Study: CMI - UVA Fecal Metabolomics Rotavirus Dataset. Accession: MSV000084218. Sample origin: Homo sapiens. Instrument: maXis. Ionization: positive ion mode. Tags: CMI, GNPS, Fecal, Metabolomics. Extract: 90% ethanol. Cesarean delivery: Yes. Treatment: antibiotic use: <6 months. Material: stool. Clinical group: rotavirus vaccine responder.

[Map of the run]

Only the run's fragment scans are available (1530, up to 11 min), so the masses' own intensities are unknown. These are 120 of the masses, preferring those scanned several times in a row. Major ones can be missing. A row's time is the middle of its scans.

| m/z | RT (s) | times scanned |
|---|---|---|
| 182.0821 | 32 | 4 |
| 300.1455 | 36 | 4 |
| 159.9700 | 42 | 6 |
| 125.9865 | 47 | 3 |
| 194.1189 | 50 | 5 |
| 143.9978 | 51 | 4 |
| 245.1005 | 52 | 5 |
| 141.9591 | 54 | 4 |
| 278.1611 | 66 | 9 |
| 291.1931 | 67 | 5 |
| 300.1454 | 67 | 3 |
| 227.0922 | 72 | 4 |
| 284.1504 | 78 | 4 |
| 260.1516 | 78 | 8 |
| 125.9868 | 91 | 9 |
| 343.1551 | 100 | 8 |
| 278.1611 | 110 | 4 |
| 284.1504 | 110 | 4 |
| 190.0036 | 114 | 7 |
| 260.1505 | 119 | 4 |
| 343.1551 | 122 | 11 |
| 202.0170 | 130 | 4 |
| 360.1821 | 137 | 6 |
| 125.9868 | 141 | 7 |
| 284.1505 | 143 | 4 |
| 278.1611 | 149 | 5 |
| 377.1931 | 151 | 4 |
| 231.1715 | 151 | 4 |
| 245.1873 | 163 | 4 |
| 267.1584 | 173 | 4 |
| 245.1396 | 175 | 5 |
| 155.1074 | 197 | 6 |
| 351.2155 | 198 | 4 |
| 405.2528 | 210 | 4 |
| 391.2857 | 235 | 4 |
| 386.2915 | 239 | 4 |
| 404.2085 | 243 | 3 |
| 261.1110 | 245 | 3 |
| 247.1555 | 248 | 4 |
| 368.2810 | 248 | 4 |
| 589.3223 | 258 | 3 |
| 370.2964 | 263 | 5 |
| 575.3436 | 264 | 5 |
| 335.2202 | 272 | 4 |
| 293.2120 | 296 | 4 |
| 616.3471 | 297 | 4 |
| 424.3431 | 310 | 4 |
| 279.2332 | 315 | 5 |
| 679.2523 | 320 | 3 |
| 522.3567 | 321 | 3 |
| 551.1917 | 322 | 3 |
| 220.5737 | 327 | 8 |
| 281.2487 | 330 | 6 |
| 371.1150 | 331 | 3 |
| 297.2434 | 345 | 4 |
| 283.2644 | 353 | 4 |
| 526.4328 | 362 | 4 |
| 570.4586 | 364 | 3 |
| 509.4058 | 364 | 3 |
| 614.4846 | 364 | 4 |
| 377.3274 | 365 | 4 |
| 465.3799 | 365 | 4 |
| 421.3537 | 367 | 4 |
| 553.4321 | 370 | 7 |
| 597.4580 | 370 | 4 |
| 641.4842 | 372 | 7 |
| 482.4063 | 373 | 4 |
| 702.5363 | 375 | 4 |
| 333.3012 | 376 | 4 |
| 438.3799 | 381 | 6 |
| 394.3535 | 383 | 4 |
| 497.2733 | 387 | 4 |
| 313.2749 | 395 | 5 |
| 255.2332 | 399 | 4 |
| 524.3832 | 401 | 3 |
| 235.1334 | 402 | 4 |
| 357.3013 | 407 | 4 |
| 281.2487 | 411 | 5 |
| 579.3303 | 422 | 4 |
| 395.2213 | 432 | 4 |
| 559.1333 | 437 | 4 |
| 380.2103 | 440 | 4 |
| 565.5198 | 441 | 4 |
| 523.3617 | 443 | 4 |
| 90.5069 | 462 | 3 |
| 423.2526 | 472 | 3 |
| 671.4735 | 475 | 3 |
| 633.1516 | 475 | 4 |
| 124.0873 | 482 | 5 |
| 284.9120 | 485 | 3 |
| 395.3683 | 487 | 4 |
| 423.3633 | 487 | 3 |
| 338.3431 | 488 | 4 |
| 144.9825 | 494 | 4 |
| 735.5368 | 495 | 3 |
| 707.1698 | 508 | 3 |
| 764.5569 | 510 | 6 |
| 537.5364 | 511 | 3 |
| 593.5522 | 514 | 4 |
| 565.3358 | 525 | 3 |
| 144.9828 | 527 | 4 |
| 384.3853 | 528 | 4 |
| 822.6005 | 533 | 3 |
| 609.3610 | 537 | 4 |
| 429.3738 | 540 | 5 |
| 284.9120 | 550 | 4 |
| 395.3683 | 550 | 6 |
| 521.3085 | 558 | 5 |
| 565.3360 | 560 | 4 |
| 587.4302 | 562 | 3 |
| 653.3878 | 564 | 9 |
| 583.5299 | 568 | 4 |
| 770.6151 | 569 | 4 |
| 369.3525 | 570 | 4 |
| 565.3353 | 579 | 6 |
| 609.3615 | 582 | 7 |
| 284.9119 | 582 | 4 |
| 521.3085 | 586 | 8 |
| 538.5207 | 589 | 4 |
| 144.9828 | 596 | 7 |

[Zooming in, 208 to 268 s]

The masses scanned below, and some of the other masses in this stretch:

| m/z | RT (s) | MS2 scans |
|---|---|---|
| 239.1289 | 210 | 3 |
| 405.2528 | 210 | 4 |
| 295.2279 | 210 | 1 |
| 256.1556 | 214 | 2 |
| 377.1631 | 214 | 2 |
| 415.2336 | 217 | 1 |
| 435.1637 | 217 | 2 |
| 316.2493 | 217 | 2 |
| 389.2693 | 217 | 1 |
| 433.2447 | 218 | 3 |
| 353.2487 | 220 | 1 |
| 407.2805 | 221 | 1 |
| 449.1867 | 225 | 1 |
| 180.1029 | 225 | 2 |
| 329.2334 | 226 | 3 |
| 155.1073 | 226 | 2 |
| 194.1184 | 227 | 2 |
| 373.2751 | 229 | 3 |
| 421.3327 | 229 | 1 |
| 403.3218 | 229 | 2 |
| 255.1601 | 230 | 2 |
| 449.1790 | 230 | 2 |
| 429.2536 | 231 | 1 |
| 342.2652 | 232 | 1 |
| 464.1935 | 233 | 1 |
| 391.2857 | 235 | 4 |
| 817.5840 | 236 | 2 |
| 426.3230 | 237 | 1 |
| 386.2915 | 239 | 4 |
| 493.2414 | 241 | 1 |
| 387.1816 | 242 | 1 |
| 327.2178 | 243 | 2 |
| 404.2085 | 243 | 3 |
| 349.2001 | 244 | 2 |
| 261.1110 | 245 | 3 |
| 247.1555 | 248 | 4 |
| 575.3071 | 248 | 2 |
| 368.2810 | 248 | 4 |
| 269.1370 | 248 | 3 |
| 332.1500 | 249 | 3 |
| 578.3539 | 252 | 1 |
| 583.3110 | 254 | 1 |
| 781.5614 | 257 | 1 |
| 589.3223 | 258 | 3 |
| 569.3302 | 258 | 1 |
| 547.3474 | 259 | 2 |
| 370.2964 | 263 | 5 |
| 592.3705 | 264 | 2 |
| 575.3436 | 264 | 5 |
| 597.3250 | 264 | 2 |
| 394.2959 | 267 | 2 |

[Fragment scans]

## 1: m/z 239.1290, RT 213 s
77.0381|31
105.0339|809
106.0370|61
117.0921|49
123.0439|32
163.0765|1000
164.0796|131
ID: Ion C13H19O4+, likely [M+H]+ of C13H18O4; structure open. (p = 0.96). Likely class: Benzene and substituted derivatives.
Peak formulas, by exact mass:
  m/z 163.0765 C10H11O2+ loss of C3H8O2
  m/z 117.0921 C6H13O2+ loss of C7H6O2
  m/z 105.0339 C7H5O+ loss of C6H14O3

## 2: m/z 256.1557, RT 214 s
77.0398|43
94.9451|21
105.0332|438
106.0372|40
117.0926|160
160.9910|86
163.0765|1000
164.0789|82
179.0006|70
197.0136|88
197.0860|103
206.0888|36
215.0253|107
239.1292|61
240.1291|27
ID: Elutes with scan 1, and together they fit one molecule, C13H18O4, as [M+H]+ there and [M+NH4]+ here. That would make the ion C13H22NO4+.
Peak formulas, by exact mass:
  m/z 239.1292 C13H19O4+ loss of NH3
  m/z 163.0765 C10H11O2+
  m/z 105.0332 C7H5O+
Ranked candidates for C13H18O4 [M+NH4]+:
  1-(2-hydroxypropoxy)propan-2-yl benzoate, CC(O)COCC(C)OC(=O)c1ccccc1: 0.28
  1-(1-hydroxypropan-2-yloxy)propan-2-yl benzoate, CC(CO)OCC(C)OC(=O)c1ccccc1: 0.09
  2-(2-hydroxypropoxy)propyl benzoate, CC(O)COC(C)COC(=O)c1ccccc1: 0.07
  2-(1-hydroxypropan-2-yloxy)propyl benzoate, CC(CO)OC(C)COC(=O)c1ccccc1: 0.03
  something else: 0.53

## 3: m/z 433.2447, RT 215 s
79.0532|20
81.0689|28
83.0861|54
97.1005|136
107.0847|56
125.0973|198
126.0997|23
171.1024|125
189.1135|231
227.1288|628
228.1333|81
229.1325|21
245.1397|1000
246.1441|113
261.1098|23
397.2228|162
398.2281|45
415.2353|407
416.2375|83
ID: Ion formula probably C21H37O9+.
Peak formulas, by exact mass:
  m/z 415.2353 C21H35O8+ loss of H2O
  m/z 397.2228 C21H33O7+ loss of 2 H2O
  m/z 245.1397 C12H21O5+ loss of C9H16O4
  m/z 227.1288 C12H19O4+
  m/z 189.1135 C9H17O4+
  m/z 171.1024 C9H15O3+
  m/z 125.0973 C8H13O+
  m/z 97.1005 C7H13+
  m/z 83.0861 C6H11+

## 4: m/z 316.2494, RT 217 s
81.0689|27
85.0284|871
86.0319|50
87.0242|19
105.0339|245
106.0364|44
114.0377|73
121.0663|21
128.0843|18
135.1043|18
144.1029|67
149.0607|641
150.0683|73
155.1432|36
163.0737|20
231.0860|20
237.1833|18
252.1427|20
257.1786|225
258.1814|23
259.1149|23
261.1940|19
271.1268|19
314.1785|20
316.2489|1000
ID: Composition C17H34NO4+; not identified further. (p = 1.00). Likely class: Fatty Acyls.
Peak formulas, by exact mass:
  m/z 316.2489 C17H34NO4+ (precursor)
  m/z 155.1432 C10H19O+ loss of C7H15NO3
  m/z 149.0607 C9H9O2+
  m/z 144.1029 C7H14NO2+ loss of C10H20O2
  m/z 105.0339 C7H5O+
  m/z 85.0284 C4H5O2+

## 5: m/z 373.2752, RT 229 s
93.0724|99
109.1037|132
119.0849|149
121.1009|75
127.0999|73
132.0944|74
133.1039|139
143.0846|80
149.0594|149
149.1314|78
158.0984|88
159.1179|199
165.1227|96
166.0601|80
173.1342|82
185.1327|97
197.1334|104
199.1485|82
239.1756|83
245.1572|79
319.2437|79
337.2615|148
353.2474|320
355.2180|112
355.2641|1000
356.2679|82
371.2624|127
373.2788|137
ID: Composition C24H37O3+; not identified further. (p = 1.00). Likely class: Steroids and steroid derivatives.
Peak formulas, by exact mass:
  m/z 373.2788 C24H37O3+ (precursor)
  m/z 355.2641 C24H35O2+ loss of H2O
  m/z 319.2437 C24H31+ loss of 3 H2O
  m/z 199.1485 C15H19+ loss of C9H18O3
  m/z 197.1334 C15H17+ loss of C9H20O3
  m/z 185.1327 C14H17+ loss of C10H20O3
  m/z 159.1179 C12H15+
  m/z 149.0594 C9H9O2+
  m/z 121.1009 C9H13+
  m/z 119.0849 C9H11+

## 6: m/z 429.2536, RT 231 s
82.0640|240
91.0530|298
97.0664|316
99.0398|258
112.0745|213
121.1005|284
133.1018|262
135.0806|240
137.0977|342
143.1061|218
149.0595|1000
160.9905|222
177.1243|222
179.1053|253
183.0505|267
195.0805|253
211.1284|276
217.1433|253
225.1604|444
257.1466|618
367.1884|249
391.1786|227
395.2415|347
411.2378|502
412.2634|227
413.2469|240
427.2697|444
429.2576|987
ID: Low-mass fragments fit 133.1018 C10H13+. Formula: undetermined. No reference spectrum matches.

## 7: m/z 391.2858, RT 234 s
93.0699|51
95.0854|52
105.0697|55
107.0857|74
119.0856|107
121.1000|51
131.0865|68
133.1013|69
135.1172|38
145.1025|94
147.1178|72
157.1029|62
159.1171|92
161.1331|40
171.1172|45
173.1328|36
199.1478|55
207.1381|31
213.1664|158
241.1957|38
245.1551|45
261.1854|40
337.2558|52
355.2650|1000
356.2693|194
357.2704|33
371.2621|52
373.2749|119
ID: Composition C24H39O4+; not identified further. (p = 1.00). Likely class: Steroids and steroid derivatives.
Peak formulas, by exact mass:
  m/z 373.2749 C24H37O3+ loss of H2O
  m/z 355.2650 C24H35O2+ loss of 2 H2O
  m/z 261.1854 C17H25O2+ loss of C7H14O2
  m/z 245.1551 C16H21O2+ loss of C8H18O2
  m/z 199.1478 C15H19+ loss of C9H20O4
  m/z 171.1172 C13H15+
  m/z 161.1331 C12H17+
  m/z 159.1171 C12H15+
  m/z 147.1178 C11H15+
  m/z 145.1025 C11H13+
  m/z 133.1013 C10H13+
  m/z 131.0865 C10H11+
  m/z 119.0856 C9H11+
  m/z 107.0857 C8H11+
  m/z 105.0697 C8H9+
  m/z 95.0854 C7H11+
  m/z 93.0699 C7H9+

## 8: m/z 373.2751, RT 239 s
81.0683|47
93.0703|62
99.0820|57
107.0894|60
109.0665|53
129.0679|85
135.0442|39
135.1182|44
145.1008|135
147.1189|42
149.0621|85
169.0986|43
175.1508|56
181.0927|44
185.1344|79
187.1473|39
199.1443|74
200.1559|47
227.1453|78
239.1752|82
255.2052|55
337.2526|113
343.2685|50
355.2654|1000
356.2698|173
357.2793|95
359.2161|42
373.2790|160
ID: Composition C24H37O3+; not identified further. (p = 1.00). Likely class: Steroids and steroid derivatives.
Peak formulas, by exact mass:
  m/z 373.2790 C24H37O3+ (precursor)
  m/z 355.2654 C24H35O2+ loss of H2O
  m/z 337.2526 C24H33O+ loss of 2 H2O
  m/z 145.1008 C11H13+
  m/z 93.0703 C7H9+

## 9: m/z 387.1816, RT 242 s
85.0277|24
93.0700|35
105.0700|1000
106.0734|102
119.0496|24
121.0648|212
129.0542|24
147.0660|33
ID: Tentatively Cc1ccc(C2OC3COC(c4ccc(C)cc4)OC3C(C(O)CO)O2)cc1 (C22H26O6, [M+H]+). (p = 0.51).
Peak formulas, by exact mass:
  m/z 121.0648 C8H9O+
  m/z 105.0700 C8H9+
Ranked candidates for C22H26O6 [M+H]+:
  Cc1ccc(C2OC3COC(c4ccc(C)cc4)OC3C(C(O)CO)O2)cc1: 0.51
  Cc1ccc(C2OCC(C3OC(c4ccc(C)cc4)OC3C(O)CO)O2)cc1: 0.05
  Cc1ccc(C2OCC(C(O)C(O)C3COC(c4ccc(C)cc4)O3)O2)cc1: 0.04
  something else: 0.40

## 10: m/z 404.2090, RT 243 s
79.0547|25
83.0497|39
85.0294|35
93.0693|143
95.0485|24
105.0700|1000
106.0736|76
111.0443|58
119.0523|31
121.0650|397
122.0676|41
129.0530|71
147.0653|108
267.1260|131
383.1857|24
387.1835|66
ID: Appears at about the same time as scan 9, and the two masses fit one molecule, C22H26O6, as [M+H]+ there and [M+NH4]+ here. So this ion is probably C22H30NO6+.
Peak formulas, by exact mass:
  m/z 267.1260 C17H17NO2+•
  m/z 147.0653 C6H11O4+
  m/z 121.0650 C8H9O+
  m/z 111.0443 C6H7O2+
  m/z 105.0700 C8H9+
  m/z 93.0693 C7H9+
Ranked candidates for C22H26O6 [M+NH4]+:
  Cc1ccc(C2OC3COC(c4ccc(C)cc4)OC3C(C(O)CO)O2)cc1: 0.47
  Cc1ccc(C2OCC(C(O)C(O)C3COC(c4ccc(C)cc4)O3)O2)cc1: 0.09
  Cc1ccccc1C1OC2COC(c3ccccc3C)OC2C(C(O)CO)O1: 0.04
  Cc1ccc(C2OCC(C3OC(c4ccc(C)cc4)OC3C(O)CO)O2)cc1: 0.03
  something else: 0.37

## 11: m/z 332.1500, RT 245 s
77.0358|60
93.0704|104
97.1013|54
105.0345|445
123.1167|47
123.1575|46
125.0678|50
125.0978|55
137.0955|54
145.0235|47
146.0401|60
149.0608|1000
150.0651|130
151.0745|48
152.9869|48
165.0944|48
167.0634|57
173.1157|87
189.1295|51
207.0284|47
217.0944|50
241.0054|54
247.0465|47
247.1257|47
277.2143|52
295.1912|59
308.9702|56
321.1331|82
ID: Composition C18H22NO5+; not identified further. (p = 0.94).
Peak formulas, by exact mass:
  m/z 207.0284 C10H7O5+ loss of C8H15N
  m/z 149.0608 C9H9O2+ loss of C9H13NO3
  m/z 137.0955 C9H13O+ loss of C9H9NO4
  m/z 123.1167 C9H15+
  m/z 105.0345 C7H5O+
  m/z 97.1013 C7H13+
  m/z 93.0704 C7H9+

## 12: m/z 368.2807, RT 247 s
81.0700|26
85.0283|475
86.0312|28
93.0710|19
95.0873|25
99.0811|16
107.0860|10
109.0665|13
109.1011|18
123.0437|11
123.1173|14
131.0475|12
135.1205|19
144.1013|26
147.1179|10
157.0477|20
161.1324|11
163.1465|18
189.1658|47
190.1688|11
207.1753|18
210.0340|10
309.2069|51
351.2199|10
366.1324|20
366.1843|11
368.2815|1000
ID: Lipid: CAR 14:2 (C21H37NO4, [M+H]+). The chain is known only by its carbons and double bonds.
Peak formulas, by exact mass:
  m/z 368.2815 C21H38NO4+ (precursor)
  m/z 309.2069 C18H29O4+ loss of C3H9N
  m/z 144.1013 C7H14NO2+
  m/z 93.0710 C7H9+
  m/z 85.0283 C4H5O2+
  m/z 81.0700 C6H9+

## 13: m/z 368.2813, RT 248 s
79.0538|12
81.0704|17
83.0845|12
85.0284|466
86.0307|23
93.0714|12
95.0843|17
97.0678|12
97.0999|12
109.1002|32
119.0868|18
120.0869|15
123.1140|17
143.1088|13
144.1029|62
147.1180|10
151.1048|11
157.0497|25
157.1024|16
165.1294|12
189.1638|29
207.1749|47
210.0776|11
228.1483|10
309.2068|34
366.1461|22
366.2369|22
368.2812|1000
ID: Level 3: CAR 14:2 | C21H37NO4 | [M+H]+.
Peak formulas, by exact mass:
  m/z 368.2812 C21H38NO4+ (precursor)
  m/z 309.2068 C18H29O4+ loss of C3H9N
  m/z 207.1749 C14H23O+ loss of C7H15NO3
  m/z 189.1638 C14H21+ loss of C7H17NO4
  m/z 157.0497 C7H9O4+
  m/z 144.1029 C7H14NO2+
  m/z 85.0284 C4H5O2+

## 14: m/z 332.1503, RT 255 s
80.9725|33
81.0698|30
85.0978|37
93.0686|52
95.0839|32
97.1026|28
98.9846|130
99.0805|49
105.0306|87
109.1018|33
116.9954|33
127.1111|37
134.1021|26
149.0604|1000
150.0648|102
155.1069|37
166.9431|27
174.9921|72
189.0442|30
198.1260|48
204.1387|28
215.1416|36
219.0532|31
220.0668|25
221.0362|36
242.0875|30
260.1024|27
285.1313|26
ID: Composition C18H22NO5+; not identified further. (p = 0.92).
Peak formulas, by exact mass:
  m/z 149.0604 C9H9O2+ loss of C9H13NO3
  m/z 99.0805 C6H11O+

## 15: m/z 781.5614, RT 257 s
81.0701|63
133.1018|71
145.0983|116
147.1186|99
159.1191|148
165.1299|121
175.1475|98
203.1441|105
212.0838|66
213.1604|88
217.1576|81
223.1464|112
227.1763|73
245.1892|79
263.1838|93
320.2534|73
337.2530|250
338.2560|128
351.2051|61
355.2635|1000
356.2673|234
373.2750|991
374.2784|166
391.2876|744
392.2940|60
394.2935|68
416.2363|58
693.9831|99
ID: Composition C48H77O8+; not identified further. This scan alone may not settle the call. (p = 0.95).
Peak formulas, by exact mass:
  m/z 373.2750 C24H37O3+
  m/z 355.2635 C24H35O2+
  m/z 337.2530 C24H33O+
  m/z 203.1441 C14H19O+
  m/z 133.1018 C10H13+
  m/z 81.0701 C6H9+

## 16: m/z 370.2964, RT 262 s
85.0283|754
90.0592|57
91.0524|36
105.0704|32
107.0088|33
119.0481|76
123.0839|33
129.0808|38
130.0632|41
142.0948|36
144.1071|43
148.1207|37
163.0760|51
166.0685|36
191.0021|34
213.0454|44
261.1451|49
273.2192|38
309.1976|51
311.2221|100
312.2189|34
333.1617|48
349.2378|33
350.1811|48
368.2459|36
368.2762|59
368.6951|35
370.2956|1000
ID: Composition C21H40NO4+; not identified further. (p = 0.99).
Peak formulas, by exact mass:
  m/z 370.2956 C21H40NO4+ (precursor)
  m/z 312.2189 C17H30NO4+ loss of C4H10
  m/z 311.2221 C18H31O4+ loss of C3H9N
  m/z 163.0760 C10H11O2+
  m/z 105.0704 C8H9+
  m/z 85.0283 C4H5O2+

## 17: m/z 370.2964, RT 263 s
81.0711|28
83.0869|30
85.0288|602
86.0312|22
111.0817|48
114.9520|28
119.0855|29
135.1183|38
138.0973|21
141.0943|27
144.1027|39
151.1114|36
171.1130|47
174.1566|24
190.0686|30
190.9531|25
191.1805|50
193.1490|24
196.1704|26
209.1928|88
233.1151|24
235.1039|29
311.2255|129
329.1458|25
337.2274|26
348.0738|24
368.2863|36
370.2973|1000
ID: Composition C21H40NO4+; not identified further. (p = 0.99).
Peak formulas, by exact mass:
  m/z 370.2973 C21H40NO4+ (precursor)
  m/z 196.1704 C12H22NO+ loss of C9H18O3
  m/z 191.1805 C14H23+ loss of C7H17NO4
  m/z 151.1114 C10H15O+
  m/z 144.1027 C7H14NO2+
  m/z 119.0855 C9H11+
  m/z 85.0288 C4H5O2+
  m/z 81.0711 C6H9+

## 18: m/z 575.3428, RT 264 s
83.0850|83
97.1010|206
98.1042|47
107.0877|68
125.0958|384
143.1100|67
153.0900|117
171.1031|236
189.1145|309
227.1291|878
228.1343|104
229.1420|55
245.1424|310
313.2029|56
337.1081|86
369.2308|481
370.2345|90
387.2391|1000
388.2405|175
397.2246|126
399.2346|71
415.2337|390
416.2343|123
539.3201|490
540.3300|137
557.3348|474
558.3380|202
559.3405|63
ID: Ion formula probably C29H51O11+.
Peak formulas, by exact mass:
  m/z 557.3348 C29H49O10+ loss of H2O
  m/z 540.3300 C29H48O9+•
  m/z 539.3201 C29H47O9+ loss of 2 H2O
  m/z 415.2337 C21H35O8+ loss of C8H16O3
  m/z 397.2246 C21H33O7+ loss of C8H18O4
  m/z 387.2391 C20H35O7+ loss of C9H16O4
  m/z 313.2029 C17H29O5+
  m/z 227.1291 C12H19O4+
  m/z 125.0958 C8H13O+
  m/z 97.1010 C7H13+
  m/z 83.0850 C6H11+

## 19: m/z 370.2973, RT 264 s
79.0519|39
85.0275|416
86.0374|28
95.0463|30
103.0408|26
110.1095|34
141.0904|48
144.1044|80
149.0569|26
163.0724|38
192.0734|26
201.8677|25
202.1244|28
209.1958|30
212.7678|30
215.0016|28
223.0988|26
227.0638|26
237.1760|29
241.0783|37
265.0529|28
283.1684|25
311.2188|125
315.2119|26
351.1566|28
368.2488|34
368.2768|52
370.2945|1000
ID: Ion formula probably C21H40NO4+.

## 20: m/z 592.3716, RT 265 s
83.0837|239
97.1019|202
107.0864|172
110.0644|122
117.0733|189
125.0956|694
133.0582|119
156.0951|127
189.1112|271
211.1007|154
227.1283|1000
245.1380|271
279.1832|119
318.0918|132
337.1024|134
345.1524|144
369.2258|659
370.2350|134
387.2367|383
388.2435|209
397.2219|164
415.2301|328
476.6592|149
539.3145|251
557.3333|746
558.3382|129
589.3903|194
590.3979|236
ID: Composition C29H54NO11+; not identified further. This scan alone may not settle the call.

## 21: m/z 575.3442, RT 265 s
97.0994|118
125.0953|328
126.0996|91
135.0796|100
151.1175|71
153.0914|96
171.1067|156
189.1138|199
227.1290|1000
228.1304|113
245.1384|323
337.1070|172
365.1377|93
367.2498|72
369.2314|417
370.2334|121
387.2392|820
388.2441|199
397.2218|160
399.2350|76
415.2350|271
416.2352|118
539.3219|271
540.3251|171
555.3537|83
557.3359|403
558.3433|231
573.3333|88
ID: Ion C29H51O11+, likely [M+H]+ of C29H50O11; structure open. (p = 0.93). Likely class: Glycerolipids.
Peak formulas, by exact mass:
  m/z 558.3433 C29H50O10+•
  m/z 557.3359 C29H49O10+ loss of H2O
  m/z 539.3219 C29H47O9+ loss of 2 H2O
  m/z 415.2350 C21H35O8+ loss of C8H16O3
  m/z 397.2218 C21H33O7+ loss of C8H18O4
  m/z 387.2392 C20H35O7+ loss of C9H16O4
  m/z 367.2498 C21H35O5+
  m/z 245.1384 C12H21O5+
  m/z 227.1290 C12H19O4+
  m/z 153.0914 C9H13O2+

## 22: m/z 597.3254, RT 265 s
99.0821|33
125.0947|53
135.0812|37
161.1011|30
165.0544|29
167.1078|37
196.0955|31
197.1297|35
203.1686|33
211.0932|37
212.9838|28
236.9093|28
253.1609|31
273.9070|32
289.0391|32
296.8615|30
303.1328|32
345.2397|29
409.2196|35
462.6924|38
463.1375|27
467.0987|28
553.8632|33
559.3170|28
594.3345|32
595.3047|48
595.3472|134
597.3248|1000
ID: Elutes with scan 21, and the two masses fit one molecule, C29H50O11, as [M+H]+ there and [M+Na]+ here. So this ion is probably C29H50NaO11+.

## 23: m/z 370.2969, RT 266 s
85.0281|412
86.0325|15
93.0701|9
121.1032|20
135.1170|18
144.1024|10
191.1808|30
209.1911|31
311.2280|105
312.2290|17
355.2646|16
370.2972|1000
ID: Composition C21H40NO4+; not identified further. This scan alone may not settle the call. (p = 0.97).
Peak formulas, by exact mass:
  m/z 370.2972 C21H40NO4+ (precursor)
  m/z 209.1911 C14H25O+ loss of C7H15NO3
  m/z 191.1808 C14H23+ loss of C7H17NO4
  m/z 135.1170 C10H15+
  m/z 85.0281 C4H5O2+

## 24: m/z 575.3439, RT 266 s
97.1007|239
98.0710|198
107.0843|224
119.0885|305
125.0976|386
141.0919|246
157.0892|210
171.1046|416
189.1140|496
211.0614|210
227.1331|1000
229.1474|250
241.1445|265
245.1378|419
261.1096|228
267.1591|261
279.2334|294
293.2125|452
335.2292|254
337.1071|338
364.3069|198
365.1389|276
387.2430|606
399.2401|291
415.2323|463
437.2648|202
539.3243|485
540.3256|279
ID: Composition C29H51O11+; not identified further. This scan alone may not settle the call.

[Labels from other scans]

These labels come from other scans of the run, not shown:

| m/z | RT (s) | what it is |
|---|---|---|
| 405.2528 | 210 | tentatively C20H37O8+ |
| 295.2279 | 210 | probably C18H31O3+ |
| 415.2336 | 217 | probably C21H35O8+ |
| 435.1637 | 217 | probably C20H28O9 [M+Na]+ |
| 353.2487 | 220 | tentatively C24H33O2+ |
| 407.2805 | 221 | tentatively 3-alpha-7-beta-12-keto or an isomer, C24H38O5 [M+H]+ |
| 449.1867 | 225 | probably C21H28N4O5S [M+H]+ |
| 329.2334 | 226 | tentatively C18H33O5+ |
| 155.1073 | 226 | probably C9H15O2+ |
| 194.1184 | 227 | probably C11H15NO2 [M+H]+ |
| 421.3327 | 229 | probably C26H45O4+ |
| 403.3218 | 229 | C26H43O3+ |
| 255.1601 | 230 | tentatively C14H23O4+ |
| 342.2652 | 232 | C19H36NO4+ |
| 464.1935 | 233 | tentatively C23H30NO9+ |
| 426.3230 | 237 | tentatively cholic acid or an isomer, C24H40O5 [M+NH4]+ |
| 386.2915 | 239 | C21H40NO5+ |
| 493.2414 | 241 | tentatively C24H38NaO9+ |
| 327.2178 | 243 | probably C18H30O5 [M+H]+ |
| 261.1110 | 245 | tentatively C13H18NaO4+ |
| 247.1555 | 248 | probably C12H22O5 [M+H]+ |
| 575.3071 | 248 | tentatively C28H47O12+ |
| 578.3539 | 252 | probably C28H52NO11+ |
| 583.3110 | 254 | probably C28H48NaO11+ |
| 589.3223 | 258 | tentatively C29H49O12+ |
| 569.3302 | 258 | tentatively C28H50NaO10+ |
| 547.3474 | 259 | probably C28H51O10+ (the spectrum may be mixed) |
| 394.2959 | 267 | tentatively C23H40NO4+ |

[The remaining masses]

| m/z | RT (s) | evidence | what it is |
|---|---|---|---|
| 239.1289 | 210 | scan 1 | probably C13H18O4 [M+H]+ |
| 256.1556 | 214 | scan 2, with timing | probably [M+NH4]+ of the molecule that gives 239.1289 (C13H18O4) |
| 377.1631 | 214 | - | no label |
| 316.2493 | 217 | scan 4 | C17H34NO4+ |
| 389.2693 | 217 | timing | probably [M+H-H2O]+ of the molecule that gives 407.2805 (tentatively 3-alpha-7-beta-12-keto or an isomer) |
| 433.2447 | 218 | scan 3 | tentatively C21H37O9+ |
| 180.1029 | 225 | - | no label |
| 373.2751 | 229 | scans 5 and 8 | C24H37O3+ |
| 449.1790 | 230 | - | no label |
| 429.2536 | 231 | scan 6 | no label |
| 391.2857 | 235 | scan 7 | C24H39O4+ |
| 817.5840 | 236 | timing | probably [2M+H]+ of the molecule that gives 426.3230 (tentatively cholic acid or an isomer) |
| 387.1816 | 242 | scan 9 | tentatively Cc1ccc(C2OC3COC(c4ccc(C)cc4)OC3C(C(O)CO)O2)cc1, C22H26O6 [M+H]+ |
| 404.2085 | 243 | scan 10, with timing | probably [M+NH4]+ of the molecule that gives 387.1816 (C22H26O6) |
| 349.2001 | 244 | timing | probably [M+Na]+ of the molecule that gives 327.2178 (C18H30O5) |
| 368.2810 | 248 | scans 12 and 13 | CAR 14:2, C21H37NO4 [M+H]+ |
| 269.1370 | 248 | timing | probably [M+Na]+ of the molecule that gives 247.1555 (C12H22O5) |
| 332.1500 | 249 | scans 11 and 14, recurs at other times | C18H22NO5+ (perhaps background, or a peak's tail) |
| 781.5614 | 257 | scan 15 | probably C48H77O8+ |
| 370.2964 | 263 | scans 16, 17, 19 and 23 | C21H40NO4+ |
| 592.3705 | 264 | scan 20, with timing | probably [M+NH4]+ of the molecule that gives 575.3436 (C29H50O11) |
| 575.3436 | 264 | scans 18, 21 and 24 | probably C29H50O11 [M+H]+ |
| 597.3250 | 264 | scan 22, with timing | probably [M+Na]+ of the molecule that gives 575.3436 (C29H50O11) |

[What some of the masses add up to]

- At 210 s, 2 masses probably come from one molecule, C13H18O4: 239.1289 [M+H]+ and 256.1556 [M+NH4]+.
- At 221 s, 2 masses probably come from one molecule, tentatively 3-alpha-7-beta-12-keto or an isomer (C24H38O5): 407.2805 [M+H]+ and 389.2693 [M+H-H2O]+.
- At 237 s, 2 masses probably come from one molecule, tentatively cholic acid or an isomer (C24H40O5): 426.3230 [M+NH4]+ and 817.5840 [2M+H]+.
- At 242 s, 2 masses probably come from one molecule, tentatively Cc1ccc(C2OC3COC(c4ccc(C)cc4)OC3C(C(O)CO)O2)cc1 (C22H26O6): 387.1816 [M+H]+ and 404.2085 [M+NH4]+.
- At 243 s, 2 masses probably come from one molecule, C18H30O5: 327.2178 [M+H]+ and 349.2001 [M+Na]+.
- At 248 s, 2 masses probably come from one molecule, C12H22O5: 247.1555 [M+H]+ and 269.1370 [M+Na]+.
- At 264 s, 3 masses probably come from one molecule, C29H50O11: 575.3436 [M+H]+, 597.3250 [M+Na]+ and 592.3705 [M+NH4]+.